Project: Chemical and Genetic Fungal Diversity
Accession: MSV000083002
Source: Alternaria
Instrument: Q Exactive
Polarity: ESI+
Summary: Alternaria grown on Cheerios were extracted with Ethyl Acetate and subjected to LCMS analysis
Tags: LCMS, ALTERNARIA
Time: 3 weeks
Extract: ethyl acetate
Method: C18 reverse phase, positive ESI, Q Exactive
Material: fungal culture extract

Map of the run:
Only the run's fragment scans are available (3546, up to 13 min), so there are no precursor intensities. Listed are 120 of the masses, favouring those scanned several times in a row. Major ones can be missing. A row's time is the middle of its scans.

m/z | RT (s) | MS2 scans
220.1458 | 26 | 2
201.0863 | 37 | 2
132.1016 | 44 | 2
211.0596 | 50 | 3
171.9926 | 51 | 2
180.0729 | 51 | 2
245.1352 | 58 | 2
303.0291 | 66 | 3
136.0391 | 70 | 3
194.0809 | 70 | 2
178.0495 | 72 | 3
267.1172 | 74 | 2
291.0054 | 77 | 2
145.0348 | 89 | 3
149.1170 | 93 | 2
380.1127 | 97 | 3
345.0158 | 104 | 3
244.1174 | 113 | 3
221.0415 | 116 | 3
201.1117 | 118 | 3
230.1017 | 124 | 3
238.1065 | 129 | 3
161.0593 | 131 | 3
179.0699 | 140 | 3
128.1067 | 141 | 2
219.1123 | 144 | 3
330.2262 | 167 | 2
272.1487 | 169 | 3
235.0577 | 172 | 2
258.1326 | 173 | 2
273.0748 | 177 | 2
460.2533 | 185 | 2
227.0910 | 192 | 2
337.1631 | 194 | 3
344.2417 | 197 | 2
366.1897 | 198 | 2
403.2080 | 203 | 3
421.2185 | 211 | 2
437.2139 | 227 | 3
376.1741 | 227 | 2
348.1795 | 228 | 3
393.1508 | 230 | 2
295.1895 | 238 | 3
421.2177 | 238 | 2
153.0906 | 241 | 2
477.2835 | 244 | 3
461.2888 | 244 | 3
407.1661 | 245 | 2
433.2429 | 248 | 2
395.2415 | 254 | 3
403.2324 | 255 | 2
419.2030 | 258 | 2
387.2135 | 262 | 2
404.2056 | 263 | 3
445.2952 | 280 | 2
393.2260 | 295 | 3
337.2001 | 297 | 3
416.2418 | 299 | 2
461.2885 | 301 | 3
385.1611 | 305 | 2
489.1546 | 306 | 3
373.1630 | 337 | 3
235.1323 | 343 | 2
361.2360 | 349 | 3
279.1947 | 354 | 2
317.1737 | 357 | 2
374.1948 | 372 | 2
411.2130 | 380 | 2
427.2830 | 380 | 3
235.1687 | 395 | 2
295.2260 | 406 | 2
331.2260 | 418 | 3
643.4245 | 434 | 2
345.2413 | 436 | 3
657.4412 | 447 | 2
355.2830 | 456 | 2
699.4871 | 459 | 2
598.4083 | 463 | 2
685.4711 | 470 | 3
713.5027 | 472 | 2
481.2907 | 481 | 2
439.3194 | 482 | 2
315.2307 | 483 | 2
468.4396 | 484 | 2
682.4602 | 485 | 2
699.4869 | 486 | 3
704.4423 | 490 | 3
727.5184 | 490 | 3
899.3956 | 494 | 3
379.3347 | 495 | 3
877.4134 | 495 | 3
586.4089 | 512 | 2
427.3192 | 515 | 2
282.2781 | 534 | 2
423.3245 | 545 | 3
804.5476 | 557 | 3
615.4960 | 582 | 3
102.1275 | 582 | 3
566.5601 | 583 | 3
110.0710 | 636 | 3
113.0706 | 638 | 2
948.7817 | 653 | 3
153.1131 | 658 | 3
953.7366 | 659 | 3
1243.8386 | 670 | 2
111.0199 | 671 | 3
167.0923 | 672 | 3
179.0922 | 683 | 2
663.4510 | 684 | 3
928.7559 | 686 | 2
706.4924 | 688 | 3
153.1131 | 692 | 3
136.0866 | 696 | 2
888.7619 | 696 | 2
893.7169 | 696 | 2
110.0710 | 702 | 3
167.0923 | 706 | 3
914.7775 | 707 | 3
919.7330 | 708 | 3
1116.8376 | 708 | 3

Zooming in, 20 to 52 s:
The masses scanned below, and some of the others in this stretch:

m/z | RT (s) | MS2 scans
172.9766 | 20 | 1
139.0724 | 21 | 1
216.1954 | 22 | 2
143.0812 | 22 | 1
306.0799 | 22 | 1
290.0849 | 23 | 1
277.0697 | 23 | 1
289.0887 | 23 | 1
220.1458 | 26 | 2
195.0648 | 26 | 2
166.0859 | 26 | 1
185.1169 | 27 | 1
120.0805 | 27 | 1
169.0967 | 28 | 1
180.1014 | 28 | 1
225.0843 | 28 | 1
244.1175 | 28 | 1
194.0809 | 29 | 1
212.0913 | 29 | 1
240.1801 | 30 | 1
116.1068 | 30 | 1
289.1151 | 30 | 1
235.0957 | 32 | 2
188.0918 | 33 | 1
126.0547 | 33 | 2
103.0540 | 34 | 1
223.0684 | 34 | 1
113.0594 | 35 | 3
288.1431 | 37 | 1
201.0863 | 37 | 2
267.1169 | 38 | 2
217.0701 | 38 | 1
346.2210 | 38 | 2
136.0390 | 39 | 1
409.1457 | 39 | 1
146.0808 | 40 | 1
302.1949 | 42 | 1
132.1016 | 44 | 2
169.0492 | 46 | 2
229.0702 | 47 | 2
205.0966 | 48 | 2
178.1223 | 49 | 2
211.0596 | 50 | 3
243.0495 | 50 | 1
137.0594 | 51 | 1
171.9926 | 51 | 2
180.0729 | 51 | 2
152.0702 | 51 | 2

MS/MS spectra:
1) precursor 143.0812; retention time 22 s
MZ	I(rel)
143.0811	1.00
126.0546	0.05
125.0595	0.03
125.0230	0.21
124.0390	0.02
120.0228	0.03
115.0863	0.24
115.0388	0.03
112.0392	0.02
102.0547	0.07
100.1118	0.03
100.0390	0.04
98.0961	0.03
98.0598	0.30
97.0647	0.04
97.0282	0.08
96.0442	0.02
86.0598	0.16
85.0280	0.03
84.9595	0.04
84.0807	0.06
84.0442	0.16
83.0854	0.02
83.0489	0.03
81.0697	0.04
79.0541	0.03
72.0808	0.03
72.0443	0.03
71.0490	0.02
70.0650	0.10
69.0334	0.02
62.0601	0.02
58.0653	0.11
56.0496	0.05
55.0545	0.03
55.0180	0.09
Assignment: The ion is C6H11N2O2+. Confidence 0.99.
Peaks:
  143.0811 precursor
  126.0546 C6H8NO2+
  115.0863 C5H11N2O+
  112.0392 C5H6NO2+
  102.0547 C4H8NO2+
  100.0390 C4H6NO2+
  98.0598 C5H8NO+
  97.0282 C5H5O2+
  96.0442 C5H6NO+
  86.0598 C4H8NO+
  85.0280 C4H5O2+
  84.0807 C5H10N+
  84.0442 C4H6NO+
  83.0489 C5H7O+
  72.0808 C4H10N+
  72.0443 C3H6NO+
  71.0490 C4H7O+
  70.0650 C4H8N+
  69.0334 C4H5O+
  62.0601 C2H8NO+
  58.0653 C3H8N+
  56.0496 C3H6N+
  55.0545 C4H7+
  55.0180 C3H3O+

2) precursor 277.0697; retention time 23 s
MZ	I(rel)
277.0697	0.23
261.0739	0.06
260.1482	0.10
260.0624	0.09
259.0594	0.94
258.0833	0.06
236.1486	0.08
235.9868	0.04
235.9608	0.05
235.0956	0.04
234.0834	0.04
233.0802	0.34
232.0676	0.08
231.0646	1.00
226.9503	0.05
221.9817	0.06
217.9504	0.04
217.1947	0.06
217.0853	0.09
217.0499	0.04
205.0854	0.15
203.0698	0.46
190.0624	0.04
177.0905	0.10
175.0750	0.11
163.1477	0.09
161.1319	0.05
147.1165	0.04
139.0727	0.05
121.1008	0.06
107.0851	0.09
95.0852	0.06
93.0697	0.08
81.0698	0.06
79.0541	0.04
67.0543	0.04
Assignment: Likely formula C14H12O6 ([M+H]+, ion C14H13O6+). Confidence 0.94.
Peaks:
  277.0697 precursor
  259.0594 C14H11O5+
  233.0802 C13H13O4+
  231.0646 C13H11O4+
  217.0499 C12H9O4+
  205.0854 C12H13O3+
  203.0698 C12H11O3+
  177.0905 C11H13O2+
  175.0750 C11H11O2+
  93.0697 C7H9+
  81.0698 C6H9+

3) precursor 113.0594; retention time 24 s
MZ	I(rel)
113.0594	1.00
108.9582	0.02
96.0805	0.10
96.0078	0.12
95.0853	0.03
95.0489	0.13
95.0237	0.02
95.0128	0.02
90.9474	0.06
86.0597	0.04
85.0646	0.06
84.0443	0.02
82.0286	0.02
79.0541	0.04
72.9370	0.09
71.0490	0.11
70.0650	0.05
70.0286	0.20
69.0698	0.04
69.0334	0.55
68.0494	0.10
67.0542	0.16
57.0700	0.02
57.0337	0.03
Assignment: The ion is C6H9O2+. May be an in-source fragment. Confidence 1.00.
Peaks:
  113.0594 precursor
  95.0489 C6H7O+
  85.0646 C5H9O+
  71.0490 C4H7O+
  69.0698 C5H9+
  69.0334 C4H5O+
  67.0542 C5H7+
  57.0337 C3H5O+

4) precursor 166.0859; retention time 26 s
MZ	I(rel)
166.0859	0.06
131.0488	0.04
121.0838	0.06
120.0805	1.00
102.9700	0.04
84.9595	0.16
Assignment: The ion is C9H12NO2+. Confidence 1.00.
Peaks:
  166.0859 precursor
  120.0805 C8H10N+

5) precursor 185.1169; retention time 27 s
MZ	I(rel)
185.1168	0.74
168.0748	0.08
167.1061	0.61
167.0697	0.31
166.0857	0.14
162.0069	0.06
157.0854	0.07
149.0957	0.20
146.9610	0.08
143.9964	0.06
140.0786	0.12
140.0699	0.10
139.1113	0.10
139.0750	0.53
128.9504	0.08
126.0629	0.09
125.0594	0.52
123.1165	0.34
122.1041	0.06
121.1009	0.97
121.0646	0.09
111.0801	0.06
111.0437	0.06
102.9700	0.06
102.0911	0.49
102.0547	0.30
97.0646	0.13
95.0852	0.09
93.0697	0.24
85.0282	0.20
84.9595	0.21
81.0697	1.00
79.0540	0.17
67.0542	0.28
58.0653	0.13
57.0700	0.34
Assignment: Likely formula C10H16O3 ([M+H]+, ion C10H17O3+). Confidence 0.92.
Peaks:
  185.1168 precursor
  167.1061 C10H15O2+
  157.0854 C8H13O3+
  149.0957 C10H13O+
  139.1113 C9H15O+
  139.0750 C8H11O2+
  125.0594 C7H9O2+
  123.1165 C9H15+
  121.1009 C9H13+
  121.0646 C8H9O+
  111.0801 C7H11O+
  111.0437 C6H7O2+
  97.0646 C6H9O+
  95.0852 C7H11+
  93.0697 C7H9+
  85.0282 C4H5O2+
  81.0697 C6H9+
  79.0540 C6H7+
  67.0542 C5H7+
  57.0700 C4H9+

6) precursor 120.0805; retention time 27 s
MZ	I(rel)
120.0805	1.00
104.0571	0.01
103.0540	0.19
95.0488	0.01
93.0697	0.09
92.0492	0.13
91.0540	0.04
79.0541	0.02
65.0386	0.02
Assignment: The ion is C8H10N+. Confidence 1.00.
Peaks:
  120.0805 precursor
  103.0540 C8H7+
  93.0697 C7H9+
  92.0492 C6H6N+
  91.0540 C7H7+
  79.0541 C6H7+
  65.0386 C5H5+

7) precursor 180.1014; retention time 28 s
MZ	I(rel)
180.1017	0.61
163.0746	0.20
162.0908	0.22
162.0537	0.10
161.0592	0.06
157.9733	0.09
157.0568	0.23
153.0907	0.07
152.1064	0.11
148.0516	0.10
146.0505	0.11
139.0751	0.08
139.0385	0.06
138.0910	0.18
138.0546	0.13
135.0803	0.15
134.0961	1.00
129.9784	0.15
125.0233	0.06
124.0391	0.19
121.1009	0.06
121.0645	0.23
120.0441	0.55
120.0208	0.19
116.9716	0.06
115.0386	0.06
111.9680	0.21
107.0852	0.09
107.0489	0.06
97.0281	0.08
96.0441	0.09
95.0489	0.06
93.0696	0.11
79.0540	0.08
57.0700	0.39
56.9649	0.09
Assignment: Likely formula C10H13NO2 ([M+H]+, ion C10H14NO2+). Confidence 0.73.
Peaks:
  180.1017 precursor
  163.0746 C10H11O2+
  162.0908 C10H12NO+
  153.0907 C9H13O2+
  152.1064 C9H14NO+
  139.0751 C8H11O2+
  138.0910 C8H12NO+
  138.0546 C7H8NO2+
  135.0803 C9H11O+
  134.0961 C9H12N+
  124.0391 C6H6NO2+
  121.1009 C9H13+
  121.0645 C8H9O+
  120.0441 C7H6NO+
  120.0208 C7H4O2+•
  107.0852 C8H11+
  107.0489 C7H7O+
  97.0281 C5H5O2+
  96.0441 C5H6NO+
  95.0489 C6H7O+
  93.0696 C7H9+
  79.0540 C6H7+
  57.0700 C4H9+

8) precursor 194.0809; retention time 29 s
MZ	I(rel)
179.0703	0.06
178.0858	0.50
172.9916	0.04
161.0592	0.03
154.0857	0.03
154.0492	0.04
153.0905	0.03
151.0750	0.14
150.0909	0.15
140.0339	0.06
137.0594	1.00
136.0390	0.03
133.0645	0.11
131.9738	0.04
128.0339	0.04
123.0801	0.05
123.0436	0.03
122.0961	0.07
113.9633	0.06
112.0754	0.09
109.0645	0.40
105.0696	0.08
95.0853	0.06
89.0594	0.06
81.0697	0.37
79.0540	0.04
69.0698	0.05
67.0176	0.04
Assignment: The ion is C10H12NO3+. Confidence 0.96.
Peaks:
  151.0750 C9H11O2+
  150.0909 C9H12NO+
  140.0339 C6H6NO3+
  137.0594 C8H9O2+
  133.0645 C9H9O+
  123.0801 C8H11O+
  122.0961 C8H12N+
  112.0754 C6H10NO+
  109.0645 C7H9O+
  105.0696 C8H9+
  95.0853 C7H11+
  89.0594 C4H9O2+
  81.0697 C6H9+
  69.0698 C5H9+
  67.0176 C4H3O+

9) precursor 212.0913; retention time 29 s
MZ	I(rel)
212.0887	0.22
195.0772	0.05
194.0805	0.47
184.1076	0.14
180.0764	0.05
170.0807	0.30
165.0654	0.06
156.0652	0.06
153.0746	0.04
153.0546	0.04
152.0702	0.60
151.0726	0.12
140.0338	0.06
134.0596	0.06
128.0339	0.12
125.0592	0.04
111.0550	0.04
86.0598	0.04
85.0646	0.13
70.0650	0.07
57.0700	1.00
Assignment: The ion is C10H14NO4+. Confidence 0.99.
Peaks:
  212.0887 precursor
  194.0805 C10H12NO3+
  170.0807 C8H12NO3+
  156.0652 C7H10NO3+
  153.0546 C8H9O3+
  152.0702 C8H10NO2+
  140.0338 C6H6NO3+
  134.0596 C8H8NO+
  128.0339 C5H6NO3+
  86.0598 C4H8NO+
  85.0646 C5H9O+
  70.0650 C4H8N+
  57.0700 C4H9+

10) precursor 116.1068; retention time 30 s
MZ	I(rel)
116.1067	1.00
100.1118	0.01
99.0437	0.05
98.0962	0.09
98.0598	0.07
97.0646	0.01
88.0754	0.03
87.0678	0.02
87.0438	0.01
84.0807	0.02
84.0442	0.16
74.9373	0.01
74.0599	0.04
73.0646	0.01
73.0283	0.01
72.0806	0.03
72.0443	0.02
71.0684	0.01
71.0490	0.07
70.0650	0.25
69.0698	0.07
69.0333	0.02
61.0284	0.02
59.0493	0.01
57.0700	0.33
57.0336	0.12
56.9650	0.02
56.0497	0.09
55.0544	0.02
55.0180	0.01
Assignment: The ion is C6H14NO+. May be an in-source fragment. Confidence 1.00.
Peaks:
  116.1067 precursor
  98.0962 C6H12N+
  88.0754 C4H10NO+
  84.0807 C5H10N+
  74.0599 C3H8NO+
  72.0806 C4H10N+
  72.0443 C3H6NO+
  71.0490 C4H7O+
  70.0650 C4H8N+
  69.0698 C5H9+
  59.0493 C3H7O+
  57.0700 C4H9+
  57.0336 C3H5O+
  56.0497 C3H6N+
  55.0544 C4H7+
  55.0180 C3H3O+

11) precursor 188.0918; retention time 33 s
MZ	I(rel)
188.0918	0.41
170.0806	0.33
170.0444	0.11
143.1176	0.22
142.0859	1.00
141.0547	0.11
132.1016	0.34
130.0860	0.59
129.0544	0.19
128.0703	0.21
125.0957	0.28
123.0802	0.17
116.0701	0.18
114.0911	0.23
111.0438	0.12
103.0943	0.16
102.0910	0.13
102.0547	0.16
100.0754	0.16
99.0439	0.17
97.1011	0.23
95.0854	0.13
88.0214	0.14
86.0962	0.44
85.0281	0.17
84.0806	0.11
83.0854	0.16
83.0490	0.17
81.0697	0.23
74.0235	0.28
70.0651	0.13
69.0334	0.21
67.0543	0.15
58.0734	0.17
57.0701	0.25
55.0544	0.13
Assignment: Likely formula C8H13NO4 ([M+H]+, ion C8H14NO4+). Confidence 0.82.
Peaks:
  188.0918 precursor
  170.0806 C8H12NO3+
  142.0859 C7H12NO2+
  141.0547 C7H9O3+
  132.1016 C6H14NO2+
  130.0860 C6H12NO2+
  129.0544 C6H9O3+
  128.0703 C6H10NO2+
  116.0701 C5H10NO2+
  114.0911 C6H12NO+
  111.0438 C6H7O2+
  102.0910 C5H12NO+
  102.0547 C4H8NO2+
  100.0754 C5H10NO+
  99.0439 C5H7O2+
  97.1011 C7H13+
  95.0854 C7H11+
  86.0962 C5H12N+
  85.0281 C4H5O2+
  84.0806 C5H10N+
  83.0854 C6H11+
  83.0490 C5H7O+
  81.0697 C6H9+
  74.0235 C2H4NO2+
  70.0651 C4H8N+
  69.0334 C4H5O+
  67.0543 C5H7+
  57.0701 C4H9+
  55.0544 C4H7+

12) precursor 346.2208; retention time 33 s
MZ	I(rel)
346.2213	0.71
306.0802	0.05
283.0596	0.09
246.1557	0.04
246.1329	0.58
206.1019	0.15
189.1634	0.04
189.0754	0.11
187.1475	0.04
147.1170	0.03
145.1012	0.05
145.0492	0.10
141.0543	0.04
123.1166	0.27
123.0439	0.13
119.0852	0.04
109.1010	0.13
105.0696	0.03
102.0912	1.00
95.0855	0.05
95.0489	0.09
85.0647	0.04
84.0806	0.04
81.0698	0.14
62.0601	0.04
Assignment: Likely formula C17H31NO6 ([M+H]+, ion C17H32NO6+). Confidence 0.97.
Possible structures for C17H31NO6 [M+H]+ (probability):
  CC1(C)CC(O)CC(C)(C)N1CCOC(=O)CCC(=O)OCCO (in silico) 0.16
  COC(=O)CC(OCCN1C(C)(C)CC(O)CC1(C)C)C(=O)OC 0.03
  not listed 0.81
Peaks:
  346.2213 precursor
  246.1329 C11H20NO5+
  206.1019 C8H16NO5+
  189.1634 C14H21+
  189.0754 C8H13O5+
  187.1475 C14H19+
  145.1012 C11H13+
  145.0492 C6H9O4+
  141.0543 C7H9O3+
  123.1166 C9H15+
  123.0439 C7H7O2+
  119.0852 C9H11+
  109.1010 C8H13+
  102.0912 C5H12NO+
  95.0855 C7H11+
  95.0489 C6H7O+
  81.0698 C6H9+
  62.0601 C2H8NO+

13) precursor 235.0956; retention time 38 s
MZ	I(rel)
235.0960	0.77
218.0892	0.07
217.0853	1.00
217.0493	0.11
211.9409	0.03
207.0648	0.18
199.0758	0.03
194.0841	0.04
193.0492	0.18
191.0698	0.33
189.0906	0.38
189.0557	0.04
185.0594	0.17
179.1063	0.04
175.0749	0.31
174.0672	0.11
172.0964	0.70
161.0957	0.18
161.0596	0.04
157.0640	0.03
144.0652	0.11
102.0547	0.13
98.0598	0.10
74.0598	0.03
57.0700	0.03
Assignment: Likely formula C13H14O4 ([M+H]+, ion C13H15O4+). Confidence 0.97.
Peaks:
  235.0960 precursor
  217.0853 C13H13O3+
  207.0648 C11H11O4+
  193.0492 C10H9O4+
  191.0698 C11H11O3+
  189.0906 C12H13O2+
  185.0594 C12H9O2+
  179.1063 C11H15O2+
  175.0749 C11H11O2+
  174.0672 C11H10O2+•
  161.0957 C11H13O+
  161.0596 C10H9O2+

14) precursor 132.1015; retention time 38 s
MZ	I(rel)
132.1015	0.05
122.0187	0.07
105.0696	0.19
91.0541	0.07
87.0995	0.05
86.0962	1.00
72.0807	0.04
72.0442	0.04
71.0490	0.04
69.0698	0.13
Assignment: Likely formula C6H13NO2 ([M+H]+, ion C6H14NO2+). Confidence 0.99.
Possible structures for C6H13NO2 [M+H]+ (probability):
  Leucine, CC(C)CC(N)C(=O)O 0.15
  Isoleucine, CCC(C)C(N)C(=O)O 0.04
  Norleucine, CCCCC(N)C(=O)O 0.04
  not listed 0.77
Peaks:
  132.1015 precursor
  86.0962 C5H12N+
  72.0807 C4H10N+
  69.0698 C5H9+

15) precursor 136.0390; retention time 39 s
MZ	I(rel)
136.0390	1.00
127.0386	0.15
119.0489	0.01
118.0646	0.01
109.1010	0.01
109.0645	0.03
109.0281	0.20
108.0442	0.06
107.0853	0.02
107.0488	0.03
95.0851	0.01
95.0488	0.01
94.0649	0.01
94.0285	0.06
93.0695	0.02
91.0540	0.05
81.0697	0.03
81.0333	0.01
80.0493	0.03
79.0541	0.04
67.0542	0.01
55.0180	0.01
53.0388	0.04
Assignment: The ion is C7H6NO2+. Confidence 0.98.
Peaks:
  136.0390 precursor
  109.0281 C6H5O2+
  108.0442 C6H6NO+
  94.0285 C5H4NO+
  81.0333 C5H5O+
  80.0493 C5H6N+
  55.0180 C3H3O+
  53.0388 C4H5+

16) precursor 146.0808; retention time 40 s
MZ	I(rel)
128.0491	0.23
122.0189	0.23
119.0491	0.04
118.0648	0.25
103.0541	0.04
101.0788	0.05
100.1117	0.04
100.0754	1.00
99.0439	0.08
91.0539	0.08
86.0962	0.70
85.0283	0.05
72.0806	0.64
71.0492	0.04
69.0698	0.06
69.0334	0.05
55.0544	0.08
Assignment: Likely formula C6H11NO3 ([M+H]+, ion C6H12NO3+). Confidence 0.97. Likely class: Carboxylic acids and derivatives.
Possible structures for C6H11NO3 [M+H]+ (probability):
  2-formamido-3-methylbutanoic acid, CC(C)C(NC=O)C(=O)O 0.48
  not listed 0.52
Peaks:
  100.0754 C5H10NO+
  99.0439 C5H7O2+
  85.0283 C4H5O2+
  72.0806 C4H10N+
  69.0698 C5H9+
  69.0334 C4H5O+
  55.0544 C4H7+

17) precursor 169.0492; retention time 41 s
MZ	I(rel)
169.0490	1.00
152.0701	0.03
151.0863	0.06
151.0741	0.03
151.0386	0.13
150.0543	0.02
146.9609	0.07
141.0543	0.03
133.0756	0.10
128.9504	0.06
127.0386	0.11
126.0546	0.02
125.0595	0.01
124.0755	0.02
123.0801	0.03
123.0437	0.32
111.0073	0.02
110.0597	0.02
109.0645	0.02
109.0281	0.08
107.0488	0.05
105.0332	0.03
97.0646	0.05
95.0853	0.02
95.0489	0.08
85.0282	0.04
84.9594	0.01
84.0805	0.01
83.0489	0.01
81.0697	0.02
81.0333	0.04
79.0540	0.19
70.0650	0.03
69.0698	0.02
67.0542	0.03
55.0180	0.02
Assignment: The ion is C8H9O4+. Confidence 1.00.
Peaks:
  169.0490 precursor
  151.0386 C8H7O3+
  141.0543 C7H9O3+
  127.0386 C6H7O3+
  125.0595 C7H9O2+
  123.0437 C7H7O2+
  111.0073 C5H3O3+
  109.0281 C6H5O2+
  107.0488 C7H7O+
  105.0332 C7H5O+
  97.0646 C6H9O+
  95.0489 C6H7O+
  85.0282 C4H5O2+
  83.0489 C5H7O+
  81.0697 C6H9+
  81.0333 C5H5O+
  79.0540 C6H7+
  69.0698 C5H9+
  67.0542 C5H7+
  55.0180 C3H3O+

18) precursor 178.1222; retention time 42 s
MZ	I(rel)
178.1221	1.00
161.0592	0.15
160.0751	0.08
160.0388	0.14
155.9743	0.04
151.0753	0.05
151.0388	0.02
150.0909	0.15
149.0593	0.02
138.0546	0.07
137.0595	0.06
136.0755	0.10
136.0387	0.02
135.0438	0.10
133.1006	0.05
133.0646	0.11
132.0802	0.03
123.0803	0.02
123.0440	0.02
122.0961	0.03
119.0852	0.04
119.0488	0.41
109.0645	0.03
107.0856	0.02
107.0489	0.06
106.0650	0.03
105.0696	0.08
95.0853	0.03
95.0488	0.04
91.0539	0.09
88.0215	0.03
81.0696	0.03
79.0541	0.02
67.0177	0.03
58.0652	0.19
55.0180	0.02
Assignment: The ion is C11H16NO+. Confidence 0.96.
Possible structures for C11H16NO [M]+ (probability):
  (2-formylphenyl)methyl-trimethylazanium, C[N+](C)(C)Cc1ccccc1C=O 0.25
  trimethyl(phenacyl)azanium, C[N+](C)(C)CC(=O)c1ccccc1 0.04
  (3-formylphenyl)methyl-trimethylazanium, C[N+](C)(C)Cc1cccc(C=O)c1 0.03
  not listed 0.68
Peaks:
  178.1221 precursor
  150.0909 C9H12NO+
  136.0755 C8H10NO+
  133.1006 C10H13+
  133.0646 C9H9O+
  132.0802 C9H10N+
  123.0803 C8H11O+
  122.0961 C8H12N+
  119.0852 C9H11+
  119.0488 C8H7O+
  109.0645 C7H9O+
  107.0856 C8H11+
  107.0489 C7H7O+
  106.0650 C7H8N+
  105.0696 C8H9+
  95.0853 C7H11+
  95.0488 C6H7O+
  91.0539 C7H7+
  81.0696 C6H9+
  79.0541 C6H7+
  67.0177 C4H3O+
  58.0652 C3H8N+
  55.0180 C3H3O+

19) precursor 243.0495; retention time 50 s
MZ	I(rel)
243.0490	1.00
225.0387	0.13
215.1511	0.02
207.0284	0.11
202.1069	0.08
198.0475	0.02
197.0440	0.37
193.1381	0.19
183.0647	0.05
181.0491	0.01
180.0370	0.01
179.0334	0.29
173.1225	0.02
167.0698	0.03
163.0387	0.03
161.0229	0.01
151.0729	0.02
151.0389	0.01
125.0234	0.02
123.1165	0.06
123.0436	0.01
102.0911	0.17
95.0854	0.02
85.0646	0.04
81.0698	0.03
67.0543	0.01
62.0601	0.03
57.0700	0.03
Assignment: Likely formula C10H10O7 ([M+H]+, ion C10H11O7+). Confidence 0.75.
Peaks:
  243.0490 precursor
  225.0387 C10H9O6+
  207.0284 C10H7O5+
  197.0440 C9H9O5+
  179.0334 C9H7O4+
  163.0387 C9H7O3+
  125.0234 C6H5O3+
  81.0698 C6H9+

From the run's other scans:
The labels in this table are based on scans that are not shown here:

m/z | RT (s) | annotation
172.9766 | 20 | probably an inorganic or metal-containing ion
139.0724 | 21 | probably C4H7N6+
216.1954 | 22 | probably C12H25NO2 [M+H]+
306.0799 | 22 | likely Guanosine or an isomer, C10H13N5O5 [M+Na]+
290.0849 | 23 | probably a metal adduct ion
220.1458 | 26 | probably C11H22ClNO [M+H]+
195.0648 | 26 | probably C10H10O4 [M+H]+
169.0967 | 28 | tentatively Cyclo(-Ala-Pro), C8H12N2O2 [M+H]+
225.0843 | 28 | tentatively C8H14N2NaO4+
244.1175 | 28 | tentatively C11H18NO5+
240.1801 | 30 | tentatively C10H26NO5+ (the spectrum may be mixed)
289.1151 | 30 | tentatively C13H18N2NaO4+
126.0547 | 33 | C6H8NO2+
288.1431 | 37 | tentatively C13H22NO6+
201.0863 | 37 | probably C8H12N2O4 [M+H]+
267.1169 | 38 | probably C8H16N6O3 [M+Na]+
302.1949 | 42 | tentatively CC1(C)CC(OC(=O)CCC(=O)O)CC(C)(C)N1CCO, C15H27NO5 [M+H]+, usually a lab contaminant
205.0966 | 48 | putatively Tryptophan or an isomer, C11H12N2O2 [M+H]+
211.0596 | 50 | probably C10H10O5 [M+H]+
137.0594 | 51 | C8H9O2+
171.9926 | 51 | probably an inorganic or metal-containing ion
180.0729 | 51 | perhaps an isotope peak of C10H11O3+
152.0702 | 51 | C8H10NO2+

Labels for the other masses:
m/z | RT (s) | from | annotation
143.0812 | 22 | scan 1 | C6H11N2O2+
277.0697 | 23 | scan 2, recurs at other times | probably C14H12O6 [M+H]+ (perhaps background, or a peak's tail)
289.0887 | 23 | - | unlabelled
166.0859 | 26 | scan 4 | C9H12NO2+
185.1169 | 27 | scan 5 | probably C10H16O3 [M+H]+
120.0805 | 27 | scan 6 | C8H10N+
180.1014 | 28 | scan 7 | probably C10H13NO2 [M+H]+
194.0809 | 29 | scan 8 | C10H12NO3+
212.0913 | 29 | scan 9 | C10H14NO4+
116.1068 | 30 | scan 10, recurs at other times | C6H14NO+ (perhaps background, or a peak's tail)
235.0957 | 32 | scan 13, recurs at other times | probably C13H14O4 [M+H]+ (perhaps background, or a peak's tail)
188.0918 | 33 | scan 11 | probably C8H13NO4 [M+H]+
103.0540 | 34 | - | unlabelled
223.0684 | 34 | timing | probably [M+Na]+ of the molecule that gives 201.0863 (C8H12N2O4)
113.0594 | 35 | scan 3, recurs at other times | C6H9O2+ (perhaps background, or a peak's tail)
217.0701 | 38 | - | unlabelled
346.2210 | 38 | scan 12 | probably C17H31NO6 [M+H]+
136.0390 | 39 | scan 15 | C7H6NO2+
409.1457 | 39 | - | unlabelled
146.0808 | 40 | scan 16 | probably C6H11NO3 [M+H]+
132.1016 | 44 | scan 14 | probably C6H13NO2 [M+H]+
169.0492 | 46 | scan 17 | C8H9O4+
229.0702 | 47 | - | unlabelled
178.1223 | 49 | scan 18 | C11H16NO+
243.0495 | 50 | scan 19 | probably C10H10O7 [M+H]+

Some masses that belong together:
- At 37 s, 2 masses probably come from one molecule, C8H12N2O4: 201.0863 [M+H]+ and 223.0684 [M+Na]+.